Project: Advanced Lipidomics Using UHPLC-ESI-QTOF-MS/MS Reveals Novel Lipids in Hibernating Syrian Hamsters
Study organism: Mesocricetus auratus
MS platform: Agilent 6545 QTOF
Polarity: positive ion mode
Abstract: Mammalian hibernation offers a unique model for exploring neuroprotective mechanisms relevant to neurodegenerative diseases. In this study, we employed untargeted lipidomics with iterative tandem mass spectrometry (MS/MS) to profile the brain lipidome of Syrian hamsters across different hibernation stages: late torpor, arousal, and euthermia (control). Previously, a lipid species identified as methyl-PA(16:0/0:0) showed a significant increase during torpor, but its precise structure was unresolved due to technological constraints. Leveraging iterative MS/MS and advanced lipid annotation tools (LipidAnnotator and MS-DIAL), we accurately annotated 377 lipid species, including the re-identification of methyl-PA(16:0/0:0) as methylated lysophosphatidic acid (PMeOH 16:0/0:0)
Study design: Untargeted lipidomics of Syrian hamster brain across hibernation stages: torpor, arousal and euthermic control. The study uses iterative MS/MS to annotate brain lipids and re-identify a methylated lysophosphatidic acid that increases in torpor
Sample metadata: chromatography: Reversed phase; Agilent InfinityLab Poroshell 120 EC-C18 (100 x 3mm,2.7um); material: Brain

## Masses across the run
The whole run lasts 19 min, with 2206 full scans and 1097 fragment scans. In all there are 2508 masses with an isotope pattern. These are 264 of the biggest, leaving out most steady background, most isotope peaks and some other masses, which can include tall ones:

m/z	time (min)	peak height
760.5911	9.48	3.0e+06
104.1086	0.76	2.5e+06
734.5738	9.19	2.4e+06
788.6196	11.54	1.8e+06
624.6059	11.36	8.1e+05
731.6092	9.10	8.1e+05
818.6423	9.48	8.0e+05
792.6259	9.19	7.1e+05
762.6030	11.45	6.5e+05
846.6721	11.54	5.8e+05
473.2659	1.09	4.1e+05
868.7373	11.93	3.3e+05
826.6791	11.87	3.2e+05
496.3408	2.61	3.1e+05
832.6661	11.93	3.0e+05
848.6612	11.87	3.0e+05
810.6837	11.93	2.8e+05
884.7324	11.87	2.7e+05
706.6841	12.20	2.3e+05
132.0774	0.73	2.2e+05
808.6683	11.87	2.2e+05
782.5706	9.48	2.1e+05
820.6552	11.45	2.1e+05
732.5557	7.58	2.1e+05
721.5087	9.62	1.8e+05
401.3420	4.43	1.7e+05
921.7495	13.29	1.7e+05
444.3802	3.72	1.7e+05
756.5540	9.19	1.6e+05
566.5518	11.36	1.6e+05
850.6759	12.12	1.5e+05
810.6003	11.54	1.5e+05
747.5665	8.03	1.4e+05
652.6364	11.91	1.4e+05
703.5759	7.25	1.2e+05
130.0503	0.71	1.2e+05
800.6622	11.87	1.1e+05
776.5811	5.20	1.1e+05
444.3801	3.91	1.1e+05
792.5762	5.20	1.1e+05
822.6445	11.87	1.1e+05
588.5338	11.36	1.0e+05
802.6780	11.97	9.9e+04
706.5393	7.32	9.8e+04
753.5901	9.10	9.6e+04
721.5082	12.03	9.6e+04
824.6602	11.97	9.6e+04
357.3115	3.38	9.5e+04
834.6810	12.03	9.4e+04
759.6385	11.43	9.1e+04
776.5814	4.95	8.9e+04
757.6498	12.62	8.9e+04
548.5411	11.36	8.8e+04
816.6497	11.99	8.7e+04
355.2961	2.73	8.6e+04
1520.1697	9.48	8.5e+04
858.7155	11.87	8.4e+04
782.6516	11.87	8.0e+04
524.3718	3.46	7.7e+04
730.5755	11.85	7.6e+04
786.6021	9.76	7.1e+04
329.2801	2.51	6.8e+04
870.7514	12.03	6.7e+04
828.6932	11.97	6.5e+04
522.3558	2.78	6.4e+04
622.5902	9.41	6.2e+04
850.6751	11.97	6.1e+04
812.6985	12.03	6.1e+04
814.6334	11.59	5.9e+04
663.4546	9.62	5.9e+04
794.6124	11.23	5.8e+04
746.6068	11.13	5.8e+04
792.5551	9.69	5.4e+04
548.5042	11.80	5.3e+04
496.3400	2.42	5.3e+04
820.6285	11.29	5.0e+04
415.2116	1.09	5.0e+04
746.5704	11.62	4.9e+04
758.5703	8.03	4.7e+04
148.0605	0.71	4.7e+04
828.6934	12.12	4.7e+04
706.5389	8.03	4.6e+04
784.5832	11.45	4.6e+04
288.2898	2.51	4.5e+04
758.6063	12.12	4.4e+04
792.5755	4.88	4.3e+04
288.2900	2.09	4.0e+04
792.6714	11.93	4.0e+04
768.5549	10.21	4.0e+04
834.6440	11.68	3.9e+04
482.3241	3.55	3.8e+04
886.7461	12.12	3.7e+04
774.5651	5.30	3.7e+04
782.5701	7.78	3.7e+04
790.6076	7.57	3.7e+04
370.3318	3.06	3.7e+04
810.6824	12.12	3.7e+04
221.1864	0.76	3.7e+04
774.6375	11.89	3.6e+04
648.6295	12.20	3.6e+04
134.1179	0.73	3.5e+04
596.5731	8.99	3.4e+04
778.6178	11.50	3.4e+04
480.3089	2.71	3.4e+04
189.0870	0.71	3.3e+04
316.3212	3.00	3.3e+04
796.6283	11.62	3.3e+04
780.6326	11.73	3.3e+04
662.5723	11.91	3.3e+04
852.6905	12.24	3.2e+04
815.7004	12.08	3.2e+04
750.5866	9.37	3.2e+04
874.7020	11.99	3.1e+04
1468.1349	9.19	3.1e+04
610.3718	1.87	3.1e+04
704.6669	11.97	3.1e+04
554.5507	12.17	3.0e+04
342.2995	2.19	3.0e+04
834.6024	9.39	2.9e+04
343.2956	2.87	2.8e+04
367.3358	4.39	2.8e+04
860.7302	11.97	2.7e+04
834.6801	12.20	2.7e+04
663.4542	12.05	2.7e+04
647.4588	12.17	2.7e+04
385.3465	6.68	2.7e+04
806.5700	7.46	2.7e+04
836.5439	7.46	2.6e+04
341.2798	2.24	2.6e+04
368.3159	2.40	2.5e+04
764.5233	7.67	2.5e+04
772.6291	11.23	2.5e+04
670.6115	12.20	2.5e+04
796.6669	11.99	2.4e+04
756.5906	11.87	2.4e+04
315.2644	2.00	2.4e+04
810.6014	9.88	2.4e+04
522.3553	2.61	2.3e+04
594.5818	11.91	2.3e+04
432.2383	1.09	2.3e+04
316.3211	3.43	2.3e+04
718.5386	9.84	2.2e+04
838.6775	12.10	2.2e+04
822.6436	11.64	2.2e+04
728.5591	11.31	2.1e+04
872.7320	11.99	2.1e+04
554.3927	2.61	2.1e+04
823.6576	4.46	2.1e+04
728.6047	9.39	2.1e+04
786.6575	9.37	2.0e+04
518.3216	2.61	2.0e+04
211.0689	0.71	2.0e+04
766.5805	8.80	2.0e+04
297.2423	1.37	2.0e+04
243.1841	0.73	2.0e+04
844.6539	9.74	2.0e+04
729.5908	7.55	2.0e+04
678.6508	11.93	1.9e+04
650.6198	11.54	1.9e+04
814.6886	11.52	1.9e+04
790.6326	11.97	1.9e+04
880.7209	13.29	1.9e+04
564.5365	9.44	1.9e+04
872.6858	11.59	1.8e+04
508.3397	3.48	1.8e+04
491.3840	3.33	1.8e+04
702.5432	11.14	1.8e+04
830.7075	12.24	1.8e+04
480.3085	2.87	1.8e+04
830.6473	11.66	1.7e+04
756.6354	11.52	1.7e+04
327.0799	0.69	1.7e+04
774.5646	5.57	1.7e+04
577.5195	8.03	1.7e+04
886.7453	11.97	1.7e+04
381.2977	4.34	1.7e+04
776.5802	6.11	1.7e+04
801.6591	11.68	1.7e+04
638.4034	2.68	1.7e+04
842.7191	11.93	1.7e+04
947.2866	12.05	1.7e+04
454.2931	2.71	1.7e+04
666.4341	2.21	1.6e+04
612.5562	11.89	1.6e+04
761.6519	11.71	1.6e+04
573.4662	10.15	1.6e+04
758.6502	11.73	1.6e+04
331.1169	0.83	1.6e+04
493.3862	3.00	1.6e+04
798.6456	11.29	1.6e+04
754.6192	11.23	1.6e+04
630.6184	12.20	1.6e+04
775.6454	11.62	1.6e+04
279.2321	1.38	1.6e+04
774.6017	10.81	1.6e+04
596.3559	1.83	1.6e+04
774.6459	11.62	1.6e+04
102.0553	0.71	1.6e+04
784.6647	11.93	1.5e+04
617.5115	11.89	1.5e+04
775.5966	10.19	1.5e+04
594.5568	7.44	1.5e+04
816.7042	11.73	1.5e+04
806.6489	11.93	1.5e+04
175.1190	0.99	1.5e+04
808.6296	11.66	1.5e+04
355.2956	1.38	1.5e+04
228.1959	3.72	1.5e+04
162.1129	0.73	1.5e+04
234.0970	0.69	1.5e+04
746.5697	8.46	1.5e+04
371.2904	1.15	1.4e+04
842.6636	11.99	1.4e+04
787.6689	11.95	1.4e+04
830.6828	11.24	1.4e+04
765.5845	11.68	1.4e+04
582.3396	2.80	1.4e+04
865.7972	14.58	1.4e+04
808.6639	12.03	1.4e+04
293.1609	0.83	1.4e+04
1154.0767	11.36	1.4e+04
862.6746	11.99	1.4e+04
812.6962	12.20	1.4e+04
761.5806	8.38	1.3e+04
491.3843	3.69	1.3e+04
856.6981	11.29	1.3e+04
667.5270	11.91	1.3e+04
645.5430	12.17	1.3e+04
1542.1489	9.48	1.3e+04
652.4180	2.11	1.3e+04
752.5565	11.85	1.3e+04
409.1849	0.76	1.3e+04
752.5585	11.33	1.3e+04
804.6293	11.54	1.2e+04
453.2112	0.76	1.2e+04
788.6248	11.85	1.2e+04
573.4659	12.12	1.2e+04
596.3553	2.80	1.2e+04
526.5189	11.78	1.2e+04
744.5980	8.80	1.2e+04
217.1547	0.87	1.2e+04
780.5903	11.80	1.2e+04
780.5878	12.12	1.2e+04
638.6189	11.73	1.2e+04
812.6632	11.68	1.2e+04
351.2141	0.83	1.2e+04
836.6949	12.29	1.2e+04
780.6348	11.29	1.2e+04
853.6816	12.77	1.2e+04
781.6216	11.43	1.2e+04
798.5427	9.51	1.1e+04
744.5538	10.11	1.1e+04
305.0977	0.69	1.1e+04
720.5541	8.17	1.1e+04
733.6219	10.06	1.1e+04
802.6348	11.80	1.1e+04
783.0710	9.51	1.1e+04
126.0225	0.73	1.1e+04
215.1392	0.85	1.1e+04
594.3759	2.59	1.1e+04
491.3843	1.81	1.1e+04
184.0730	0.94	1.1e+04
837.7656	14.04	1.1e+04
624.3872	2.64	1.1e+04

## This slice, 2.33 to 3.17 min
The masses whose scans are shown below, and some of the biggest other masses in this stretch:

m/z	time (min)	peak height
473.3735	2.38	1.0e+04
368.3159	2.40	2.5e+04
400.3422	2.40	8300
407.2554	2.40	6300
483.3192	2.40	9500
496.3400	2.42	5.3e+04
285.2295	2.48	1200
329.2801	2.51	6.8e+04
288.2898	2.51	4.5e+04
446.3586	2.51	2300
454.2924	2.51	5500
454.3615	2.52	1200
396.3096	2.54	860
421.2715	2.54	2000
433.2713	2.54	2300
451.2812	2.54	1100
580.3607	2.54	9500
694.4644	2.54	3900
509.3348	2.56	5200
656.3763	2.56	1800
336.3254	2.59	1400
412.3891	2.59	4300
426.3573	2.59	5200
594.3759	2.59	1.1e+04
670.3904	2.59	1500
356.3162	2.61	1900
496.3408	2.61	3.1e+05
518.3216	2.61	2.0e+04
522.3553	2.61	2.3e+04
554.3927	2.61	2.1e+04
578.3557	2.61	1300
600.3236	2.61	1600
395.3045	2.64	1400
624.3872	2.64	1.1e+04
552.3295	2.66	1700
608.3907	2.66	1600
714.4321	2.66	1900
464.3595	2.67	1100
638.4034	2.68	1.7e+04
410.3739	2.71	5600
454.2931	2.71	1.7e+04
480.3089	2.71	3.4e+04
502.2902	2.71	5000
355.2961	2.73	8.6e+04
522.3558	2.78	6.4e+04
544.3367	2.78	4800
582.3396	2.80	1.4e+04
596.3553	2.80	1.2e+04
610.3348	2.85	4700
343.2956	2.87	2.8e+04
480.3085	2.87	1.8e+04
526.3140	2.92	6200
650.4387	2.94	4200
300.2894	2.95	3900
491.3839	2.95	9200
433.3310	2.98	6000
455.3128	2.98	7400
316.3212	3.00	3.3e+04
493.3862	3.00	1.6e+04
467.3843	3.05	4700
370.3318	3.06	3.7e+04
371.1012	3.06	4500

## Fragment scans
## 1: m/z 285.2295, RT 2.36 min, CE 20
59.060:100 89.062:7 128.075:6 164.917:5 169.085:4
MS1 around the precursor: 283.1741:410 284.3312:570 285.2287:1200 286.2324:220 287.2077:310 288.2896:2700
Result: Low-mass fragments fit 59.060 C2H7N2+. Ranked ion formulas (unconfirmed): C19H29N2+, score 0.13.

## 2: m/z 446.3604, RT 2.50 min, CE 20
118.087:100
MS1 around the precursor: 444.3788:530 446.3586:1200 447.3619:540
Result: Low-mass fragments fit 118.087 C5H12NO2+. Ranked ion formulas (unconfirmed): C23H48N3O5+, score 0.12.

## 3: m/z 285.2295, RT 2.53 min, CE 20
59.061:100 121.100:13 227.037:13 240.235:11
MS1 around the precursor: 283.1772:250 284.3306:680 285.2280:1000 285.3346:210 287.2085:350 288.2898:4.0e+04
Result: Low-mass fragments fit 59.061 C2H7N2+. Ranked ion formulas (unconfirmed): C19H29N2+, score 0.23.

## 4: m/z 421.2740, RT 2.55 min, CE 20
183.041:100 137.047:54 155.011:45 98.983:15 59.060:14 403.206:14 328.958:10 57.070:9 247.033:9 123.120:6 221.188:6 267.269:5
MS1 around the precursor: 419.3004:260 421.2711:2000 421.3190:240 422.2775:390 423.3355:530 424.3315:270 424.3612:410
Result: Low-mass fragments fit 59.060 C2H7N2+, 57.070 C4H9+.

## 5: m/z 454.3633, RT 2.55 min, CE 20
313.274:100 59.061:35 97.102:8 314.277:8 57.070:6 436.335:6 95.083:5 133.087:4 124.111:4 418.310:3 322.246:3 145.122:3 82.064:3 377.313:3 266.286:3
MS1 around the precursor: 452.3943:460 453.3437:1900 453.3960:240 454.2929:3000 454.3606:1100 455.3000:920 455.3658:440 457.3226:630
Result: Low-mass fragments fit 97.102 C7H13+, 59.061 C2H7N2+, 57.070 C4H9+. Ranked ion formulas (unconfirmed): C25H48N3O4+, score 0.27. The spectrum may be mixed.

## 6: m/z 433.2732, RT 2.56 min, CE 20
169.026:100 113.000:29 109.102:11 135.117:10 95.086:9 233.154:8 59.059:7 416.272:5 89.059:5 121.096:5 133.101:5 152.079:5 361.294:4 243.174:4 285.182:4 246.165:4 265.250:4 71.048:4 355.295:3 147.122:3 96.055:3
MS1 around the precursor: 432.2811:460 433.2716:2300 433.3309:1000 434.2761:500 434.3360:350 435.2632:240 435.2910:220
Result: Best ion formula, uncertain: C22H42O6P+. This ion alone may not settle the call. (p = 0.85).
Assigned peaks: 95.086 = C7H11+ | 109.102 = C8H13+ | 113.000 = CH6O4P+ | 133.101 = C10H13+ | 135.117 = C10H15+ | 233.154 = C15H21O2+

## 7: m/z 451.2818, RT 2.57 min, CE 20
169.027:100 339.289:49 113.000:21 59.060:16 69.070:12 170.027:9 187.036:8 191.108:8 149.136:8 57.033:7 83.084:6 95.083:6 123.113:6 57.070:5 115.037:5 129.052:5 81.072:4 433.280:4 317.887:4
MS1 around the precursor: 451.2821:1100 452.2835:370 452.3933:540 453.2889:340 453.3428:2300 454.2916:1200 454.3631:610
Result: Likely formula C22H43O7P ([M+H]+, ion C22H44O7P+). (p = 0.89). Likely class: Glycerophospholipids.
Possible structures for C22H43O7P [M+H]+ (probability): CCCCCCCCC=CCCCCCCCC(=O)OCC(O)COP(=O)(O)OC 50% | CCCCCCCCC=CCCCCCCCC(=O)OC(CO)COP(=O)(O)OC 7% | none of these 43%
Assigned peaks: 57.033 = C3H5O+ | 57.070 = C4H9+ | 69.070 = C5H9+ | 81.072 = C6H9+ | 83.084 = C6H11+ | 113.000 = CH6O4P+ | 187.036 = C4H12O6P+ | 191.108 = C12H15O2+ | 339.289 = C21H39O3+ (CH5O4P lost)

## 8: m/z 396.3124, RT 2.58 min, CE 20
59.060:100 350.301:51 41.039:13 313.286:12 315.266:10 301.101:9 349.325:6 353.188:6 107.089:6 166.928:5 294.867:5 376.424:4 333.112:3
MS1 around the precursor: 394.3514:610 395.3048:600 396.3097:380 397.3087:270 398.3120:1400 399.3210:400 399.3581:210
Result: Low-mass fragments fit 59.060 C2H7N2+, 41.039 C3H5+.

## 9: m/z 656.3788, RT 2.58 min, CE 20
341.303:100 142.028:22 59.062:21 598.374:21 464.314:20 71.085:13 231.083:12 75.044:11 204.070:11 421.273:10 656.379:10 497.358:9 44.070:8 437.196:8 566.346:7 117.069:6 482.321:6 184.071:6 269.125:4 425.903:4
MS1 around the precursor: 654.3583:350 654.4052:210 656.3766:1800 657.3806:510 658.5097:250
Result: Low-mass fragments fit 75.044 C3H7O2+, 71.085 C5H11+, 59.062 C2H7N2+.

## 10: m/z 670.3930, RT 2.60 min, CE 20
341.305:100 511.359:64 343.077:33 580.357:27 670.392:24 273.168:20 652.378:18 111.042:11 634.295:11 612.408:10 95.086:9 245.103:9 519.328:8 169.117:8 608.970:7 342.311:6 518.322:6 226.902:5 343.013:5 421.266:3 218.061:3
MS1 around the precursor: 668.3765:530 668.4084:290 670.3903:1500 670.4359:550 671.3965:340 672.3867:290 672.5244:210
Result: Losses from the precursor: H2O to 652.378. Ranked ion formulas (unconfirmed): C31H61NO12P+, score 0.32; C38H56NO9+, score 0.10.

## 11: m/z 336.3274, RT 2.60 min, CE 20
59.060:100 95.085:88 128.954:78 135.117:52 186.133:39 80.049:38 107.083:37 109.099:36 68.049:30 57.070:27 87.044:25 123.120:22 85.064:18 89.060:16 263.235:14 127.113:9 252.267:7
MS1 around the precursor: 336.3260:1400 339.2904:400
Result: Best ion formula, uncertain: C22H42NO+. This spectrum alone may not be enough to confirm it. Some main peaks are unassigned, so the spectrum may be mixed.

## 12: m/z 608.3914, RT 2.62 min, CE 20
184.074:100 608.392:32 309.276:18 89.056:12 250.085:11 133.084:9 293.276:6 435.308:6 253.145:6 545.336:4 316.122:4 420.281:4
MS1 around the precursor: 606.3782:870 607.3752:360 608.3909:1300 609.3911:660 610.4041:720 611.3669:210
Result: Composition C30H59NO9P+; not identified further. This scan alone may not settle the call. (p = 0.94).
Assigned peaks: 309.276 = C20H37O2+ | 608.392 = C30H59NO9P+ (precursor)

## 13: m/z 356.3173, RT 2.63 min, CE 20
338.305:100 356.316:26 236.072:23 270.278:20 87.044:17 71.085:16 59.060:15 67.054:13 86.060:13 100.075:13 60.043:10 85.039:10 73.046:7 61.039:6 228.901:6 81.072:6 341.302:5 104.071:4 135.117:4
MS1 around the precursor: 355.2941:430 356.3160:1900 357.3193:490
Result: Formula C21H41NO3 ([M+H]+), rings plus double bonds: 2. No structure assigned.
Assigned peaks: 60.043 = C2H6NO+ | 67.054 = C5H7+ | 71.085 = C5H11+ | 86.060 = C4H8NO+ | 87.044 = C4H7O2+ | 100.075 = C5H10NO+ | 104.071 = C4H10NO2+ | 270.278 = C17H36NO+ (C4H6O2 lost) | 338.305 = C21H40NO2+ (H2O lost) | 356.316 = C21H42NO3+ (precursor)

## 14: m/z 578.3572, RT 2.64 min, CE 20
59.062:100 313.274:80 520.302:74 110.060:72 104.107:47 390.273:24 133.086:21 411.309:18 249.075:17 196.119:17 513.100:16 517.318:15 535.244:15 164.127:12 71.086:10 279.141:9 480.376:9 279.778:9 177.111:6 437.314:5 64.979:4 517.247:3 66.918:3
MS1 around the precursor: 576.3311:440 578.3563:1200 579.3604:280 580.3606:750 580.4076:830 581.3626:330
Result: Low-mass fragments fit 164.127 C7H18NO3+, 104.107 C5H14NO+, 71.086 C5H11+, 59.062 C2H7N2+.

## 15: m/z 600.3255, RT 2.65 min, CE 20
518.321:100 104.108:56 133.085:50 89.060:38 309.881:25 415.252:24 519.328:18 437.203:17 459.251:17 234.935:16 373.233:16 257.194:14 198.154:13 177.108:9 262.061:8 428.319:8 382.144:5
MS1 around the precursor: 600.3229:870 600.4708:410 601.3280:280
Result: Low-mass fragments fit 104.108 C5H14NO+, 89.060 C4H9O2+.

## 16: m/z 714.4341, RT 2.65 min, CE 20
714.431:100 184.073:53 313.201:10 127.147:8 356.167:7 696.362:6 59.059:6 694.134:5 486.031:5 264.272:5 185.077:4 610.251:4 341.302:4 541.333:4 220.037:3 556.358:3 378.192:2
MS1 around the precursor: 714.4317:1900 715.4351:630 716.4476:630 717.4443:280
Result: Low-mass fragments fit 127.147 C9H19+, 59.059 C2H7N2+.

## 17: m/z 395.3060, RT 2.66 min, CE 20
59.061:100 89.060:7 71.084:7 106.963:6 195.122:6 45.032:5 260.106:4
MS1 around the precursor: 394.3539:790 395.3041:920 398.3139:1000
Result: Low-mass fragments fit 89.060 C4H9O2+, 71.084 C5H11+, 59.061 C2H7N2+, 45.032 C2H5O+.

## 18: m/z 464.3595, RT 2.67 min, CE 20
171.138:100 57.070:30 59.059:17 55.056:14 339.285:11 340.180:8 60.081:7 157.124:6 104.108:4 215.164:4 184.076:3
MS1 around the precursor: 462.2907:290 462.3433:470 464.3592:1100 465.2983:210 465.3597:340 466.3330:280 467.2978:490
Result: Likely Tetraethylene glycol di(2-ethylhexanoate), CCCCC(CC)C(=O)OCCOCCOCCOCCOC(=O)C(CC)CCCC or a close isomer (C24H46O7, [M+NH4]+). (p = 0.80).
Possible structures for C24H46O7 [M+NH4]+ (probability): Tetraethylene glycol di(2-ethylhexanoate), CCCCC(CC)C(=O)OCCOCCOCCOCCOC(=O)C(CC)CCCC 30% | 2-[2-[2-(2-octanoyloxyethoxy)ethoxy]ethoxy]ethyl octanoate, CCCCCCCC(=O)OCCOCCOCCOCCOC(=O)CCCCCCC 4% | CC(C)CCCCC(=O)OCCOCCOCCOCCOC(=O)CCCCC(C)C 3% | CCCCCCCC(=O)OCCOCCOCCOCCOC(=O)C(CC)CCCC 3% | none of these 60%
Assigned peaks: 55.056 = C4H7+ | 57.070 = C4H9+ | 171.138 = C10H19O2+ | 215.164 = C12H23O3+ | 339.285 = C21H39O3+

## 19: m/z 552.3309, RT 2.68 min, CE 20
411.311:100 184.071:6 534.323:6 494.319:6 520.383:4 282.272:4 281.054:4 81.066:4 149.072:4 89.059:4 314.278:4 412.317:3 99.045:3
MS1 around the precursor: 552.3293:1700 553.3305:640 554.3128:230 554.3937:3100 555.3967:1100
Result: Best ion formula, uncertain: C26H51NO9P+. (p = 0.74).
Assigned peaks: 184.071 = C5H15NO4P+ | 281.054 = C13H14O5P+ | 411.311 = C24H43O5+ (C2H8NO4P lost) | 494.319 = C24H49NO7P+ (C2H2O2 lost) | 534.323 = C26H49NO8P+ (H2O lost)

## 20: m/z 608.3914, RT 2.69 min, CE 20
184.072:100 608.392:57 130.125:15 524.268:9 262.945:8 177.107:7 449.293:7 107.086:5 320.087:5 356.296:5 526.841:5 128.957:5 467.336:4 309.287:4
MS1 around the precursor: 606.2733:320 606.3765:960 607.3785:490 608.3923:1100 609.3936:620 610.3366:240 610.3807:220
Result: Composition C30H59NO9P+; not identified further. (p = 0.94). Likely class: Glycerophospholipids. This scan alone may not settle the call.
Assigned peaks: 107.086 = C8H11+ | 184.072 = C5H15NO4P+ | 608.392 = C30H59NO9P+ (precursor)

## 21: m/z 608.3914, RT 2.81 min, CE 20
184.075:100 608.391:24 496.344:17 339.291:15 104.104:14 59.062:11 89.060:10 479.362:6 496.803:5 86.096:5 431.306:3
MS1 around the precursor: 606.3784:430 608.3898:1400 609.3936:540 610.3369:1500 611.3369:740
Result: Composition C30H59NO9P+; not identified further. (p = 0.96).
Assigned peaks: 86.096 = C5H12N+ | 89.060 = C4H9O2+ | 339.291 = C21H39O3+ | 608.391 = C30H59NO9P+ (precursor)

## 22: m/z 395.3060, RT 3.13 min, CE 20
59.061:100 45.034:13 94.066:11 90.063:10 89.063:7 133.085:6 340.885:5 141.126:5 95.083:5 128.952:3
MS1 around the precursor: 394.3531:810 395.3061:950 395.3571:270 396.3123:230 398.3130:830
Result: Low-mass fragments fit 94.066 C6H8N+, 59.061 C2H7N2+, 45.034 C2H5O+.

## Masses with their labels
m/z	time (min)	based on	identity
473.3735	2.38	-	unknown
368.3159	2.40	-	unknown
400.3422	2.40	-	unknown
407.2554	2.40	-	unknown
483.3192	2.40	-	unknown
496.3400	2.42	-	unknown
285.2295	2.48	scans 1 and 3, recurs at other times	unknown (perhaps background, or a peak's tail)
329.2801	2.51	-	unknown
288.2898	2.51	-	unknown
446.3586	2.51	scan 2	unknown
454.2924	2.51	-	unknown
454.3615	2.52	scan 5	unknown
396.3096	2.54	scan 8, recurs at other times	unknown (perhaps background, or a peak's tail)
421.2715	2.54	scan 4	unknown
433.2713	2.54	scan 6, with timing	probably [M+H-H2O]+ of the molecule that gives 451.2812 (C22H43O7P)
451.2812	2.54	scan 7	probably C22H43O7P [M+H]+
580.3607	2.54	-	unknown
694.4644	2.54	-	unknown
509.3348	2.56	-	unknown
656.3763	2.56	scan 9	unknown
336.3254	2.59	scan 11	tentatively C22H42NO+ (the spectrum may be mixed)
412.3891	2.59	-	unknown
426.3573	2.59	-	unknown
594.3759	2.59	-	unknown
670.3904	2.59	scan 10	unknown
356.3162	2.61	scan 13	probably C21H41NO3 [M+H]+
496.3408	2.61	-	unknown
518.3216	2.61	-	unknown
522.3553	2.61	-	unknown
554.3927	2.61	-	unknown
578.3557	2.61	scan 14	unknown
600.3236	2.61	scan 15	unknown
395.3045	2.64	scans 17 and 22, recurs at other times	unknown (perhaps background, or a peak's tail)
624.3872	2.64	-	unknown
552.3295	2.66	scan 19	tentatively C26H51NO9P+
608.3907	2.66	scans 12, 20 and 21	probably C30H59NO9P+
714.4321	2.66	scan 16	unknown
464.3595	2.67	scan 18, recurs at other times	likely Tetraethylene glycol di(2-ethylhexanoate) or an isomer, C24H46O7 [M+NH4]+, usually a lab contaminant (perhaps background, or a peak's tail)
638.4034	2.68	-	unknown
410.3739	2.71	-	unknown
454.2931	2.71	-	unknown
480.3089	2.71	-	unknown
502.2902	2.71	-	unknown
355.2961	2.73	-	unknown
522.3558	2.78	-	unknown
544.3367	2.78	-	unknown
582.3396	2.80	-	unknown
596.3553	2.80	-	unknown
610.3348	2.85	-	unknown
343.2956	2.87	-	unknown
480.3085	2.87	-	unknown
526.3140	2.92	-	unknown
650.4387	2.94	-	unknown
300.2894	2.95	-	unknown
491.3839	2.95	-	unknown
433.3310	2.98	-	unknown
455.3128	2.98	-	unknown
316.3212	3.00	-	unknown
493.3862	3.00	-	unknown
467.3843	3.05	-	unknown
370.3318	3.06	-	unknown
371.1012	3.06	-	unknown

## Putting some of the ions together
- At 2.54 min, 2 masses probably come from one molecule, C22H43O7P: 451.2812 [M+H]+ and 433.2713 [M+H-H2O]+.